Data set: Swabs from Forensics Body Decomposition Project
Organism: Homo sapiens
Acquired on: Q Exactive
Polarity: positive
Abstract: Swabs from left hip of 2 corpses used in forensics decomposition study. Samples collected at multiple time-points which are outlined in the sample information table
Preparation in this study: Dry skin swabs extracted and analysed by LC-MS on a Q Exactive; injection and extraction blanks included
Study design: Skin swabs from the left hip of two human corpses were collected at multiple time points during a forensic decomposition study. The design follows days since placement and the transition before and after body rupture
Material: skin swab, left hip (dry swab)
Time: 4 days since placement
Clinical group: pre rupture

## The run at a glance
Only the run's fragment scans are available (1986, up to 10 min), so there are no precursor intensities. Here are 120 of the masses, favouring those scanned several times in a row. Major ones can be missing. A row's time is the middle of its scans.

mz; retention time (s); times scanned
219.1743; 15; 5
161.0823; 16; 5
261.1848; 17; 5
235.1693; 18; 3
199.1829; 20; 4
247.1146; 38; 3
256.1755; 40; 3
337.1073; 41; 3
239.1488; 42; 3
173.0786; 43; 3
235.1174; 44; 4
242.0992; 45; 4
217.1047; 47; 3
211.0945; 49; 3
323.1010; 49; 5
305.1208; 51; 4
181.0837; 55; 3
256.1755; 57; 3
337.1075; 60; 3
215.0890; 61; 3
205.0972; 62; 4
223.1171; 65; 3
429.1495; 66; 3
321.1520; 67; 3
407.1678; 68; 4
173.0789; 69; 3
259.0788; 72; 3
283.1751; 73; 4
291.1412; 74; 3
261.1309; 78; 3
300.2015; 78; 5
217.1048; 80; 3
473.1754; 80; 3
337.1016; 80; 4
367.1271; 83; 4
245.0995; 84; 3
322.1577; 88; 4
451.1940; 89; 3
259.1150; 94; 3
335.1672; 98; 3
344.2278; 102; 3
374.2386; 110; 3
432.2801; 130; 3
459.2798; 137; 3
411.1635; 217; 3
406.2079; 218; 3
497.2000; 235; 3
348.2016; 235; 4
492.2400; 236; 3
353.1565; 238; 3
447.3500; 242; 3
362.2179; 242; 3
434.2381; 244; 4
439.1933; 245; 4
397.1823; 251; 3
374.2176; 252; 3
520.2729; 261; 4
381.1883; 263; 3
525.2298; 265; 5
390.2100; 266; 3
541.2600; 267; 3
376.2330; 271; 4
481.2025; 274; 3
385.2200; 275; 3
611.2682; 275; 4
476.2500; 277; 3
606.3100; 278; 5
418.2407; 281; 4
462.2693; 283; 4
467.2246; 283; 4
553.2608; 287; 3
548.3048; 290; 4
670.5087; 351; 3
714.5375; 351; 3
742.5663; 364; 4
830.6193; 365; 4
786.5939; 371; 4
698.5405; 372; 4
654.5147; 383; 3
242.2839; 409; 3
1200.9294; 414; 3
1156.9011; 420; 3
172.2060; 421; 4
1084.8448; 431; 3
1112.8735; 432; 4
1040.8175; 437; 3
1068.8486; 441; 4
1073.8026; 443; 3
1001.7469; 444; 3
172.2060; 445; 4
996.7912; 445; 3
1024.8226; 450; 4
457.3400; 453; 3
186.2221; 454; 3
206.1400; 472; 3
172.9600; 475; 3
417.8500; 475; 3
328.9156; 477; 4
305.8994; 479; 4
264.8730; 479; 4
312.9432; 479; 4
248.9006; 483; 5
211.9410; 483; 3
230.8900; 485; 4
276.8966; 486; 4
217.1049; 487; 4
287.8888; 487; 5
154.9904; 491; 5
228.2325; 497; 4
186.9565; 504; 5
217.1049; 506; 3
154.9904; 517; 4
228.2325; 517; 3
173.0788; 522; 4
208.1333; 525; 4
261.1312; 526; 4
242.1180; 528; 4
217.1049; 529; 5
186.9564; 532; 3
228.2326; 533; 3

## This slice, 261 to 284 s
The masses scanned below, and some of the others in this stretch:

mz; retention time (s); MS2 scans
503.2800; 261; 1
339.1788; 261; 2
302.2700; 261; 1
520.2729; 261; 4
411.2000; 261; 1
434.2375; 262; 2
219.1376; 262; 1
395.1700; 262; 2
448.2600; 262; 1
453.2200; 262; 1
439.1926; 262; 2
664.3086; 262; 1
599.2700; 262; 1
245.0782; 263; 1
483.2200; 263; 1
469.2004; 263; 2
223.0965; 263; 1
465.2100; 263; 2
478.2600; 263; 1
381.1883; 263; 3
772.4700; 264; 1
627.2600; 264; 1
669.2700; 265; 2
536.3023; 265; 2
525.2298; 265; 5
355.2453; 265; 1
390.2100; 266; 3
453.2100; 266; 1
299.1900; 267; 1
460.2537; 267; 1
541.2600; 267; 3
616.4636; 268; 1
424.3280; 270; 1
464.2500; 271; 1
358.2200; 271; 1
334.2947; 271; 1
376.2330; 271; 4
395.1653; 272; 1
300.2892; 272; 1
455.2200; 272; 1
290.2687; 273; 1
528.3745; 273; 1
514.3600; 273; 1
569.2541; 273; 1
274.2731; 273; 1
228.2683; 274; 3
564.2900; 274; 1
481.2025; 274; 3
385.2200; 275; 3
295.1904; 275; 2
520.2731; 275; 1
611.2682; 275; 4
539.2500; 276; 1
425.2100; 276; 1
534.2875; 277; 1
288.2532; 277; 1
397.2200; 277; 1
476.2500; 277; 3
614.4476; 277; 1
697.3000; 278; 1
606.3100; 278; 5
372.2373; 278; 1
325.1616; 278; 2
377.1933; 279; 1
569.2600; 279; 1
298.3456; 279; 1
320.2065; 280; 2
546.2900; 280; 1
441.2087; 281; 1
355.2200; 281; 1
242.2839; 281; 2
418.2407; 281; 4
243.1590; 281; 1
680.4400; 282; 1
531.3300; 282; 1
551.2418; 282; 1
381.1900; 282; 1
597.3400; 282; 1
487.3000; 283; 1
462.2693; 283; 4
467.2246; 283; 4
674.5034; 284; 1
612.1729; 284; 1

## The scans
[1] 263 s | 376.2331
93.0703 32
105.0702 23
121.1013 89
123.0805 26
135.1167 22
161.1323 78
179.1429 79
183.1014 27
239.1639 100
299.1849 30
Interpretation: Likely formula C18H30O7 ([M+NH4]+, ion C18H34NO7+).
Annotated peaks:
- 299.1849 = C16H27O5+ loss of C2H7NO2
- 239.1639 = C14H23O3+
- 183.1014 = C10H15O3+
- 179.1429 = C12H19O+
- 161.1323 = C12H17+
- 135.1167 = C10H15+
- 123.0805 = C8H11O+
- 121.1013 = C9H13+
- 105.0702 = C8H9+
- 93.0703 = C7H9+

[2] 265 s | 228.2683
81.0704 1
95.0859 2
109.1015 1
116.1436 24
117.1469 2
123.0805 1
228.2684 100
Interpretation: Composition C15H34N+; not identified further. Likely class: Organonitrogen compounds.
Annotated peaks:
- 228.2684 = C15H34N+ (precursor)
- 116.1436 = C7H18N+

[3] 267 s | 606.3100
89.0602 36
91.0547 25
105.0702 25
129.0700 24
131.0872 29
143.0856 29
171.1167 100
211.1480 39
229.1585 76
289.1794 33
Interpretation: Likely formula C28H44O13 ([M+NH4]+, ion C28H48NO13+).
Annotated peaks:
- 289.1794 = C18H25O3+
- 229.1585 = C16H21O+
- 211.1480 = C16H19+
- 171.1167 = C13H15+
- 143.0856 = C11H11+
- 129.0700 = C10H9+
- 105.0702 = C8H9+
- 91.0547 = C7H7+
- 89.0602 = C4H9O2+

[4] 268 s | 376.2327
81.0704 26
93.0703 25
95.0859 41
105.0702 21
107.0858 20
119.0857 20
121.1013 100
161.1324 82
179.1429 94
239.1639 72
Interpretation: Likely formula C18H30O7 ([M+NH4]+, ion C18H34NO7+).
Annotated peaks:
- 239.1639 = C14H23O3+
- 179.1429 = C12H19O+
- 161.1324 = C12H17+
- 121.1013 = C9H13+
- 119.0857 = C9H11+
- 107.0858 = C8H11+
- 105.0702 = C8H9+
- 95.0859 = C7H11+
- 93.0703 = C7H9+
- 81.0704 = C6H9+

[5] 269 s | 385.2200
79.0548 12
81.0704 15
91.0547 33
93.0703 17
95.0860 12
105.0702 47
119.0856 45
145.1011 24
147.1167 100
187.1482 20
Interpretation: Likely formula C20H32O7 ([M+H]+, ion C20H33O7+).
Annotated peaks:
- 187.1482 = C14H19+
- 147.1167 = C11H15+
- 145.1011 = C11H13+
- 119.0856 = C9H11+
- 105.0702 = C8H9+
- 95.0860 = C7H11+
- 93.0703 = C7H9+
- 91.0547 = C7H7+
- 81.0704 = C6H9+
- 79.0548 = C6H7+

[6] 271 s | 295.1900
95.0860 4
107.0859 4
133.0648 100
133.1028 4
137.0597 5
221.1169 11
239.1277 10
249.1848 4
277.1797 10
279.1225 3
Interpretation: Composition C17H27O4+; not identified further.
Annotated peaks:
- 277.1797 = C17H25O3+ loss of H2O
- 249.1848 = C16H25O2+ loss of CH2O2
- 239.1277 = C13H19O4+ loss of C4H8
- 221.1169 = C13H17O3+ loss of C4H10O
- 137.0597 = C8H9O2+
- 133.0648 = C9H9O+

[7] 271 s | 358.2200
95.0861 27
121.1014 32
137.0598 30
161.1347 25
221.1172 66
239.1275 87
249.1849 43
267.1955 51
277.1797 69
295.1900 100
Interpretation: Likely formula C18H28O6 ([M+NH4]+, ion C18H32NO6+).
Annotated peaks:
- 295.1900 = C17H27O4+ loss of CH5NO2
- 277.1797 = C17H25O3+
- 267.1955 = C16H27O3+ loss of C2H5NO3
- 249.1849 = C16H25O2+
- 239.1275 = C13H19O4+
- 137.0598 = C8H9O2+
- 121.1014 = C9H13+
- 95.0861 = C7H11+

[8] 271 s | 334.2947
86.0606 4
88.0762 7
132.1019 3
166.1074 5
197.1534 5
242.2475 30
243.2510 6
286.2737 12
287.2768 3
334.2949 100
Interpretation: Likely formula C18H39NO4 ([M+H]+, ion C18H40NO4+).
Candidates for C18H39NO4 [M+H]+, with the chance of each:
- CCCCCCCCCCCC[N+]([O-])(CCO)CCOCCO (in silico): 12%
- 3-[2,3-dihydroxypropyl(dodecyl)amino]propane-1,2-diol, CCCCCCCCCCCCN(CC(O)CO)CC(O)CO: 12%
- other: 76%
Annotated peaks:
- 334.2949 = C18H40NO4+ (precursor)
- 286.2737 = C17H36NO2+ loss of CH4O2
- 242.2475 = C15H32NO+ loss of C3H8O3
- 166.1074 = C6H16NO4+
- 132.1019 = C6H14NO2+
- 88.0762 = C4H10NO+
- 86.0606 = C4H8NO+

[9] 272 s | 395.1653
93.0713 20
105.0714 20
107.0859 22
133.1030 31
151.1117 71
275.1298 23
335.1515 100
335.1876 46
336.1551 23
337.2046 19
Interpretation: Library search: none. Formula: undetermined. Low-mass fragments fit 107.0859 C8H11+.

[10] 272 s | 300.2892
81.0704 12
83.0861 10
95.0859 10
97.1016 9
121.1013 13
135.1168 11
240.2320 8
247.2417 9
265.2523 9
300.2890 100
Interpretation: Composition C18H38NO2+; not identified further.
Annotated peaks:
- 300.2890 = C18H38NO2+ (precursor)
- 265.2523 = C18H33O+ loss of H2O + NH3
- 247.2417 = C18H31+ loss of 2 H2O + NH3
- 240.2320 = C15H30NO+ loss of C3H8O
- 135.1168 = C10H15+
- 121.1013 = C9H13+
- 97.1016 = C7H13+
- 95.0859 = C7H11+
- 83.0861 = C6H11+
- 81.0704 = C6H9+

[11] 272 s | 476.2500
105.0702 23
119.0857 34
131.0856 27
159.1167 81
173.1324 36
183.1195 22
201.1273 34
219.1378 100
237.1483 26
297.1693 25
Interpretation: Likely formula C22H34O10 ([M+NH4]+, ion C22H38NO10+).
Annotated peaks:
- 297.1693 = C16H25O5+
- 237.1483 = C14H21O3+
- 219.1378 = C14H19O2+
- 201.1273 = C14H17O+
- 173.1324 = C13H17+
- 159.1167 = C12H15+
- 131.0856 = C10H11+
- 119.0857 = C9H11+
- 105.0702 = C8H9+

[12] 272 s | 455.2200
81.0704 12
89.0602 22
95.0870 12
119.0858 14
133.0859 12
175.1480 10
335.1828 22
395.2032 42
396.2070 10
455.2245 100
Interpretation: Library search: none. Formula: undetermined. Low-mass fragments fit 119.0858 C9H11+, 89.0602 C4H9O2+, 81.0704 C6H9+. Often a marker: 89.0602 (polyethylene glycol unit); isomers are possible.

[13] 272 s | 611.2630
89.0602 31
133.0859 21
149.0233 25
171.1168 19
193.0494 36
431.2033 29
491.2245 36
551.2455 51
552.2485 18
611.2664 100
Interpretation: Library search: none. Formula: undetermined. Low-mass fragments fit 171.1168 C13H15+, 89.0602 C4H9O2+. Often a marker: 89.0602 (polyethylene glycol unit); isomers are possible.

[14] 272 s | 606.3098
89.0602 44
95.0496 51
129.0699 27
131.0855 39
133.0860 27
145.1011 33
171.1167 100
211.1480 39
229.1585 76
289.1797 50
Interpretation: Likely formula C28H44O13 ([M+NH4]+, ion C28H48NO13+).
Annotated peaks:
- 289.1797 = C18H25O3+
- 229.1585 = C16H21O+
- 211.1480 = C16H19+
- 171.1167 = C13H15+
- 145.1011 = C11H13+
- 131.0855 = C10H11+
- 129.0699 = C10H9+
- 95.0496 = C6H7O+
- 89.0602 = C4H9O2+

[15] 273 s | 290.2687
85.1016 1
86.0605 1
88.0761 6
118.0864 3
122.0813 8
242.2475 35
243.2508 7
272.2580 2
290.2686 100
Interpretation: Composition C16H36NO3+; not identified further. Likely class: Organonitrogen compounds.
Annotated peaks:
- 290.2686 = C16H36NO3+ (precursor)
- 272.2580 = C16H34NO2+ loss of H2O
- 242.2475 = C15H32NO+ loss of CH4O2
- 122.0813 = C4H12NO3+
- 118.0864 = C5H12NO2+
- 88.0761 = C4H10NO+

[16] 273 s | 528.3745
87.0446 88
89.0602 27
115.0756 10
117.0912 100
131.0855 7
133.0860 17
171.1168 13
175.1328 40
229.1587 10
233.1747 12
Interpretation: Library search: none. Candidate ion formulas, none certain: C25H54NO10+, score 0.70. If right, neutral C25H50O10, [M+NH4]+. Assuming C25H54NO10+: assigned ions: 233.1747 C12H25O4+, 229.1587 C16H21O+, 175.1328 C9H19O3+, 171.1168 C13H15+, 131.0855 C10H11+, 117.0912 C6H13O2+, 115.0756 C6H11O2+, 89.0602 C4H9O2+, 87.0446 C4H7O2+.

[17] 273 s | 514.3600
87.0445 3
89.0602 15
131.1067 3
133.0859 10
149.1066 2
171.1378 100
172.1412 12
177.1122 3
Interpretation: [M+NH4]+ of C24H48O10; best candidate, uncertain: CCCCCCCC(=O)OCCOCCOCCOCCOCCOCCOCCOCCO.
Candidates for C24H48O10 [M+NH4]+, with the chance of each:
- CCCCCCCC(=O)OCCOCCOCCOCCOCCOCCOCCOCCO: 69%
- other: 31%
Annotated peaks:
- 171.1378 = C10H19O2+
- 89.0602 = C4H9O2+

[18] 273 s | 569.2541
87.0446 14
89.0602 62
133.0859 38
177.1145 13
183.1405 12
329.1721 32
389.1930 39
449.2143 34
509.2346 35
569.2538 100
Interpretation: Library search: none. Formula: undetermined. Mass differences fit C2H4O2 to 509.2346, C6H12O6 to 389.1930. Low-mass fragments fit 89.0602 C4H9O2+, 87.0446 C4H7O2+. Often a marker: 89.0602 (polyethylene glycol unit); isomers are possible.

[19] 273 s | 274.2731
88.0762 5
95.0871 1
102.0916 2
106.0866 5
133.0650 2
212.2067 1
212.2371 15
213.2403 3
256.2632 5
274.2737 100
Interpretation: [M+H]+ of C16H35NO2; a weak lead is Lauryldiethanolamine, CCCCCCCCCCCCN(CCO)CCO or something close to it. Likely class: Organonitrogen compounds.
Annotated peaks:
- 274.2737 = C16H36NO2+ (precursor)
- 256.2632 = C16H34NO+ loss of H2O
- 212.2371 = C14H30N+ loss of C2H6O2
- 106.0866 = C4H12NO2+
- 102.0916 = C5H12NO+
- 88.0762 = C4H10NO+

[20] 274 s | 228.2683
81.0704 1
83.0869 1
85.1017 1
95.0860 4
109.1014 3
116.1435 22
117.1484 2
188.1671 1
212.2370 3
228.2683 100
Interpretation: Composition C15H34N+; not identified further. Likely class: Organonitrogen compounds.
Annotated peaks:
- 228.2683 = C15H34N+ (precursor)
- 212.2370 = C14H30N+ loss of CH4
- 116.1435 = C7H18N+
- 85.1017 = C6H13+

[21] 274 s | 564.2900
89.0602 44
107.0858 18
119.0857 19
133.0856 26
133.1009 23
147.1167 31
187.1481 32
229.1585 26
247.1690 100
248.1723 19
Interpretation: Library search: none. Formula: undetermined. Low-mass fragments fit 147.1167 C11H15+, 119.0857 C9H11+, 107.0858 C8H11+, 89.0602 C4H9O2+. Often a marker: 89.0602 (polyethylene glycol unit); isomers are possible.

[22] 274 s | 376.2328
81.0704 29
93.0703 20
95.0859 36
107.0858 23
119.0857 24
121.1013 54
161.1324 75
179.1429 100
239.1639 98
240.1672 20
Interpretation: Likely formula C18H30O7 ([M+NH4]+, ion C18H34NO7+).
Annotated peaks:
- 239.1639 = C14H23O3+
- 179.1429 = C12H19O+
- 161.1324 = C12H17+
- 121.1013 = C9H13+
- 119.0857 = C9H11+
- 107.0858 = C8H11+
- 95.0859 = C7H11+
- 93.0703 = C7H9+
- 81.0704 = C6H9+

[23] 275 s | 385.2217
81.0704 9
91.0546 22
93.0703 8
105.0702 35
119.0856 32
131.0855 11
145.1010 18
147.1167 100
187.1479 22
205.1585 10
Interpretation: Likely formula C20H32O7 ([M+H]+, ion C20H33O7+).
Annotated peaks:
- 205.1585 = C14H21O+
- 187.1479 = C14H19+
- 147.1167 = C11H15+
- 145.1010 = C11H13+
- 131.0855 = C10H11+
- 119.0856 = C9H11+
- 105.0702 = C8H9+
- 93.0703 = C7H9+
- 91.0546 = C7H7+
- 81.0704 = C6H9+

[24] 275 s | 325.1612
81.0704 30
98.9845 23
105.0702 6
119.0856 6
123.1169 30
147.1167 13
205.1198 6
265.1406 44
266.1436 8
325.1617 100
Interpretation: Likely formula C15H26O6 ([M+Na]+, ion C15H26NaO6+).
Candidates for C15H26O6 [M+Na]+, with the chance of each:
- (3,6-diacetyloxy-2,4-dimethylheptyl) acetate, CC(=O)OCC(C)C(OC(C)=O)C(C)CC(C)OC(C)=O: 5%
- [(3R,4S,6R)-4,6-diacetyloxy-7-methyloctan-3-yl] acetate, CCC(OC(C)=O)C(CC(OC(C)=O)C(C)C)OC(C)=O: 4%
- CCCCCC(OC(C)=O)C(CCOC(C)=O)OC(C)=O (in silico): 3%
- other: 88%
Annotated peaks:
- 325.1617 = C15H26NaO6+ (precursor)
- 265.1406 = C13H22NaO4+ loss of C2H4O2
- 205.1198 = C11H18NaO2+
- 147.1167 = C11H15+
- 123.1169 = C9H15+
- 119.0856 = C9H11+
- 105.0702 = C8H9+
- 81.0704 = C6H9+

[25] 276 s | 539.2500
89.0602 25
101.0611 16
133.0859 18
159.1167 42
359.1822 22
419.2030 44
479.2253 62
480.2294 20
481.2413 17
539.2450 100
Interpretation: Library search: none. Formula: undetermined. Low-mass fragments fit 159.1167 C12H15+, 89.0602 C4H9O2+. Often a marker: 89.0602 (polyethylene glycol unit); isomers are possible.

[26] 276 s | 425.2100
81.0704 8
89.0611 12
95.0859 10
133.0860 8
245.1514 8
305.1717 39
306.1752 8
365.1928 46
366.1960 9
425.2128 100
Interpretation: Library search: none. Formula: undetermined. Low-mass fragments fit 95.0859 C7H11+, 81.0704 C6H9+.

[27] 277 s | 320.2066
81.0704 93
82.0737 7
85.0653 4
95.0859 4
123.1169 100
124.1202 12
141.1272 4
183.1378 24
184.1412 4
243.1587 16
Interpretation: Elutes with scan 24, and the two masses fit one molecule, C15H26O6, as [M+Na]+ there and [M+NH4]+ here. That would make the ion C15H30NO6+.
Candidates for C15H26O6 [M+NH4]+, with the chance of each:
- 2,2-bis(acetyloxymethyl)heptyl acetate, CCCCCC(COC(C)=O)(COC(C)=O)COC(C)=O: 32%
- (6,7-diacetyloxy-5-ethylheptyl) acetate, CCC(CCCCOC(C)=O)C(COC(C)=O)OC(C)=O: 4%
- CCCCCCC(OC(C)=O)C(COC(C)=O)OC(C)=O (in silico): 4%
- other: 60%
Annotated peaks:
- 243.1587 = C13H23O4+ loss of C2H7NO2
- 183.1378 = C11H19O2+
- 141.1272 = C9H17O+
- 123.1169 = C9H15+
- 85.0653 = C5H9O+
- 81.0704 = C6H9+

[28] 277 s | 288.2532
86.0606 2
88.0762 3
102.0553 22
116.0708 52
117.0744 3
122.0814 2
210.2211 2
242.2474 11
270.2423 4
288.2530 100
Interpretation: [M+H]+ of C16H33NO3; a weak lead is 2-(dodecylamino)-3-hydroxybutanoic acid, CCCCCCCCCCCCNC(C(=O)O)C(C)O or something close to it.
Annotated peaks:
- 288.2530 = C16H34NO3+ (precursor)
- 270.2423 = C16H32NO2+ loss of H2O
- 242.2474 = C15H32NO+ loss of CH2O2
- 116.0708 = C5H10NO2+
- 102.0553 = C4H8NO2+
- 88.0762 = C4H10NO+
- 86.0606 = C4H8NO+

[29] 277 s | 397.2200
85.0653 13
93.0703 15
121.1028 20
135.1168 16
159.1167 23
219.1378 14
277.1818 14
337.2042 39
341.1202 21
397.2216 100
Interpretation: Tentative composition C21H33O7+.
Annotated peaks:
- 397.2216 = C21H33O7+ (precursor)
- 277.1818 = C17H25O3+
- 219.1378 = C14H19O2+
- 159.1167 = C12H15+
- 135.1168 = C10H15+
- 93.0703 = C7H9+
- 85.0653 = C5H9O+

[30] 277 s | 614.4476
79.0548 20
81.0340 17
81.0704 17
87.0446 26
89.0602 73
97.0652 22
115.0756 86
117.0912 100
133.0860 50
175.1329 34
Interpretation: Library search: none. Candidate ion formulas, none certain: C30H64NO11+, score 0.28. Low-mass fragments fit 117.0912 C6H13O2+, 115.0756 C6H11O2+, 97.0652 C6H9O+, 89.0602 C4H9O2+, 87.0446 C4H7O2+, 81.0704 C6H9+, 81.0340 C5H5O+, 79.0548 C6H7+. Often a marker: 89.0602 (polyethylene glycol unit); isomers are possible.

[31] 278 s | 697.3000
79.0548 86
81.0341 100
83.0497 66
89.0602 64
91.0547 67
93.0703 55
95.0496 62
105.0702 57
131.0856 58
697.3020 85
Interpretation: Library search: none. Candidate ion formulas, none certain: C41H45O10+, score 0.44. Low-mass fragments fit 131.0856 C10H11+, 105.0702 C8H9+, 95.0496 C6H7O+, 93.0703 C7H9+, 91.0547 C7H7+, 89.0602 C4H9O2+, 83.0497 C5H7O+, 81.0341 C5H5O+, 79.0548 C6H7+. Often a marker: 91.0547 (benzyl or tropylium), 89.0602 (polyethylene glycol unit); isomers are possible.

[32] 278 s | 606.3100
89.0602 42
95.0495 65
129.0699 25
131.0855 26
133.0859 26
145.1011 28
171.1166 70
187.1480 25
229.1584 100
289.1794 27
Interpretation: Likely formula C28H44O13 ([M+NH4]+, ion C28H48NO13+).
Annotated peaks:
- 289.1794 = C18H25O3+
- 229.1584 = C16H21O+
- 187.1480 = C14H19+
- 171.1166 = C13H15+
- 145.1011 = C11H13+
- 131.0855 = C10H11+
- 129.0699 = C10H9+
- 95.0495 = C6H7O+
- 89.0602 = C4H9O2+

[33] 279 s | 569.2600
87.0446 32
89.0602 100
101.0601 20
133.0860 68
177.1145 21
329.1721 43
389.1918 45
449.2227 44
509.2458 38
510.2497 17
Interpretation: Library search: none. Formula: undetermined. Low-mass fragments fit 101.0601 C5H9O2+, 89.0602 C4H9O2+, 87.0446 C4H7O2+. Often a marker: 89.0602 (polyethylene glycol unit); isomers are possible.

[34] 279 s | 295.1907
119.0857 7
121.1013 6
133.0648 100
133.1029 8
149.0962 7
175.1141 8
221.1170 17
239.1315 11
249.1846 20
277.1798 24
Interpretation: Composition C17H27O4+; not identified further.
Annotated peaks:
- 277.1798 = C17H25O3+ loss of H2O
- 249.1846 = C16H25O2+ loss of CH2O2
- 221.1170 = C13H17O3+ loss of C4H10O
- 149.0962 = C10H13O+
- 133.0648 = C9H9O+
- 121.1013 = C9H13+
- 119.0857 = C9H11+

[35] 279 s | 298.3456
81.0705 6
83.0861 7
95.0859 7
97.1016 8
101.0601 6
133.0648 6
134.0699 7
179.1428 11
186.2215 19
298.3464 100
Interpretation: Composition C20H44N+; not identified further. A better scan would help confirm this.

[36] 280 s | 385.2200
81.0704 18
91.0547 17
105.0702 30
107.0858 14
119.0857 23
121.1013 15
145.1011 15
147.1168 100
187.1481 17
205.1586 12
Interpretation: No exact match. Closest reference: a known compound, CC(=O)CCC1=C(C)C(OC2OC(CO)C(O)C(O)C2O)C(O)CC1(C)C ([M+H-H2O]+ 371.2064), shifted by +14.0157 (+CH2). Ion formula C20H33O7+. Treat the relationship as a lead only.
Annotated peaks:
- 205.1586 = C14H21O+
- 187.1481 = C14H19+
- 147.1168 = C11H15+
- 145.1011 = C11H13+
- 121.1013 = C9H13+
- 119.0857 = C9H11+
- 107.0858 = C8H11+
- 105.0702 = C8H9+
- 91.0547 = C7H7+
- 81.0704 = C6H9+

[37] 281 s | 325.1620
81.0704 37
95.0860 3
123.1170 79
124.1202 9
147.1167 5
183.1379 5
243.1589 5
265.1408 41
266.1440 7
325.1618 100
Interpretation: Likely formula C15H26O6 ([M+Na]+, ion C15H26NaO6+). Likely class: Carboxylic acids and derivatives.
Candidates for C15H26O6 [M+Na]+, with the chance of each:
- (3,6-diacetyloxy-2,4-dimethylheptyl) acetate, CC(=O)OCC(C)C(OC(C)=O)C(C)CC(C)OC(C)=O: 5%
- [(3R,4S,6R)-4,6-diacetyloxy-7-methyloctan-3-yl] acetate, CCC(OC(C)=O)C(CC(OC(C)=O)C(C)C)OC(C)=O: 4%
- CCCCCC(OC(C)=O)C(CCOC(C)=O)OC(C)=O (in silico): 3%
- other: 88%
Annotated peaks:
- 325.1618 = C15H26NaO6+ (precursor)
- 265.1408 = C13H22NaO4+ loss of C2H4O2
- 243.1589 = C13H23O4+ loss of C2H3NaO2
- 183.1379 = C11H19O2+
- 147.1167 = C11H15+
- 123.1170 = C9H15+
- 95.0860 = C7H11+
- 81.0704 = C6H9+

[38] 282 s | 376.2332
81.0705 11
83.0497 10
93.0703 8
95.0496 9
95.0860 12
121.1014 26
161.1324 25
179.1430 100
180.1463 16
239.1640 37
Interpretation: Likely formula C18H30O7 ([M+NH4]+, ion C18H34NO7+).
Annotated peaks:
- 239.1640 = C14H23O3+
- 179.1430 = C12H19O+
- 161.1324 = C12H17+
- 121.1014 = C9H13+
- 95.0860 = C7H11+
- 95.0496 = C6H7O+
- 93.0703 = C7H9+
- 83.0497 = C5H7O+
- 81.0705 = C6H9+

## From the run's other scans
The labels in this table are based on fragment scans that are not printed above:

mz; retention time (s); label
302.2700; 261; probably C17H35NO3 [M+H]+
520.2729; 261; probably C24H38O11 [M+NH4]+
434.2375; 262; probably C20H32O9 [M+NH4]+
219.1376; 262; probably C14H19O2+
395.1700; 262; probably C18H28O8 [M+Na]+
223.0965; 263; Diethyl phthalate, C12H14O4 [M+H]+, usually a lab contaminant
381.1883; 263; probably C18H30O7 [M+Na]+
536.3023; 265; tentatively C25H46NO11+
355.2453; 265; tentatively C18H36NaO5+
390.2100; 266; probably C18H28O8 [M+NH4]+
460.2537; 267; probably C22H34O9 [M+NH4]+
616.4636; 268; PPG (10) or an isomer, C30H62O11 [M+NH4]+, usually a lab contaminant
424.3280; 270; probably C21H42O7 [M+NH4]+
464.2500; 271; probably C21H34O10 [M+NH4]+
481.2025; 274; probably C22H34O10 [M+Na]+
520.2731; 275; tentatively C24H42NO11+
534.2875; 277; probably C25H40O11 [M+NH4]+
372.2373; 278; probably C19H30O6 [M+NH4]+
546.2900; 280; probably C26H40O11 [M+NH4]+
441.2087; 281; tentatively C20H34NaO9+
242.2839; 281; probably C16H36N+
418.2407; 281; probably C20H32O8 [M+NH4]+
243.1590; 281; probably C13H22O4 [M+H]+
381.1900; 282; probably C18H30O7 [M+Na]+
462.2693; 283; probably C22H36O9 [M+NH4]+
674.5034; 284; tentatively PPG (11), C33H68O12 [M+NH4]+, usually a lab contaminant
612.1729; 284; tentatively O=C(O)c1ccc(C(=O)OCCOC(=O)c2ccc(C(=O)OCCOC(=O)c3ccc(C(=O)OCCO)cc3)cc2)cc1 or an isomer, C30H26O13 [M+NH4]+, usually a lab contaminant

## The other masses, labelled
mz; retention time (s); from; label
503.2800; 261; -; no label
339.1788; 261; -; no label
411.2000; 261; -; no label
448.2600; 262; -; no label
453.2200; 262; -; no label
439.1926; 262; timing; probably [M+Na]+ of the molecule that gives 434.2375 (C20H32O9)
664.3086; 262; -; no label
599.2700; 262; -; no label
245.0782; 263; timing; probably [M+Na]+ of the molecule that gives 223.0965 (Diethyl phthalate), usually a lab contaminant
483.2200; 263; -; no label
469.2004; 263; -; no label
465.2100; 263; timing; probably [M+Na]+ of the molecule that gives 460.2537 (C22H34O9)
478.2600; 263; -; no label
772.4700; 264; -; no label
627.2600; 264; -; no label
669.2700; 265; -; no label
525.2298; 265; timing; probably [M+Na]+ of the molecule that gives 520.2729 (C24H38O11)
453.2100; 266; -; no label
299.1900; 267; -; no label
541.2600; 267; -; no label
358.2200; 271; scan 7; probably C18H28O6 [M+NH4]+
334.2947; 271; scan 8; probably C18H39NO4 [M+H]+
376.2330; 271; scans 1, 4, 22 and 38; probably C18H30O7 [M+NH4]+
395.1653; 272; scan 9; no label
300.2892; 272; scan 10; C18H38NO2+
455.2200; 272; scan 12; no label
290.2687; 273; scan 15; C16H36NO3+
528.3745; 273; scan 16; no label
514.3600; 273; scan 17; tentatively CCCCCCCC(=O)OCCOCCOCCOCCOCCOCCOCCOCCO, C24H48O10 [M+NH4]+, usually a lab contaminant
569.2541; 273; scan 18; no label
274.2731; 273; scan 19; tentatively Lauryldiethanolamine or an isomer, C16H35NO2 [M+H]+, usually a lab contaminant
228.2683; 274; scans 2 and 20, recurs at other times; C15H34N+ (perhaps background, or a peak's tail)
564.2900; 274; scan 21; no label
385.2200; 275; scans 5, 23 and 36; probably C20H32O7 [M+H]+
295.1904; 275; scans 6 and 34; C17H27O4+
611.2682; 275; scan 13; no label
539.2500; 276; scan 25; no label
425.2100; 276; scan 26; no label
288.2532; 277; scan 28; tentatively 2-(dodecylamino)-3-hydroxybutanoic acid or an isomer, C16H33NO3 [M+H]+
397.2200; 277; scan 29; tentatively C21H33O7+
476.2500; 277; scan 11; probably C22H34O10 [M+NH4]+
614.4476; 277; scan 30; no label
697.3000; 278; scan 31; no label
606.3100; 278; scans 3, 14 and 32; probably C28H44O13 [M+NH4]+
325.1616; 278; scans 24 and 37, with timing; probably [M+Na]+ of the molecule that gives 320.2065 (C15H26O6)
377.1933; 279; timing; probably [M+Na]+ of the molecule that gives 372.2373 (C19H30O6)
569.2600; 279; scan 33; no label
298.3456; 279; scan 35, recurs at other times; probably C20H44N+ (perhaps background, or a peak's tail)
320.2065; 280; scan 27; probably C15H26O6 [M+NH4]+
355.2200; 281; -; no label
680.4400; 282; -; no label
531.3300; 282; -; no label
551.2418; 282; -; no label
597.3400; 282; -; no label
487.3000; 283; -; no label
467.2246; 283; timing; probably [M+Na]+ of the molecule that gives 462.2693 (C22H36O9)

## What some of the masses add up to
- At 261 s, 2 masses probably come from one molecule, C24H38O11: 520.2729 [M+NH4]+ and 525.2298 [M+Na]+.
- At 262 s, 2 masses probably come from one molecule, C20H32O9: 434.2375 [M+NH4]+ and 439.1926 [M+Na]+.
- At 263 s, 2 masses probably come from one molecule, Diethyl phthalate (C12H14O4), usually a lab contaminant: 223.0965 [M+H]+ and 245.0782 [M+Na]+.
- At 267 s, 2 masses probably come from one molecule, C22H34O9: 460.2537 [M+NH4]+ and 465.2100 [M+Na]+.
- At 278 s, 2 masses probably come from one molecule, C19H30O6: 372.2373 [M+NH4]+ and 377.1933 [M+Na]+.
- At 280 s, 2 masses probably come from one molecule, C15H26O6: 320.2065 [M+NH4]+ and 325.1616 [M+Na]+.
- At 283 s, 2 masses probably come from one molecule, C22H36O9: 462.2693 [M+NH4]+ and 467.2246 [M+Na]+.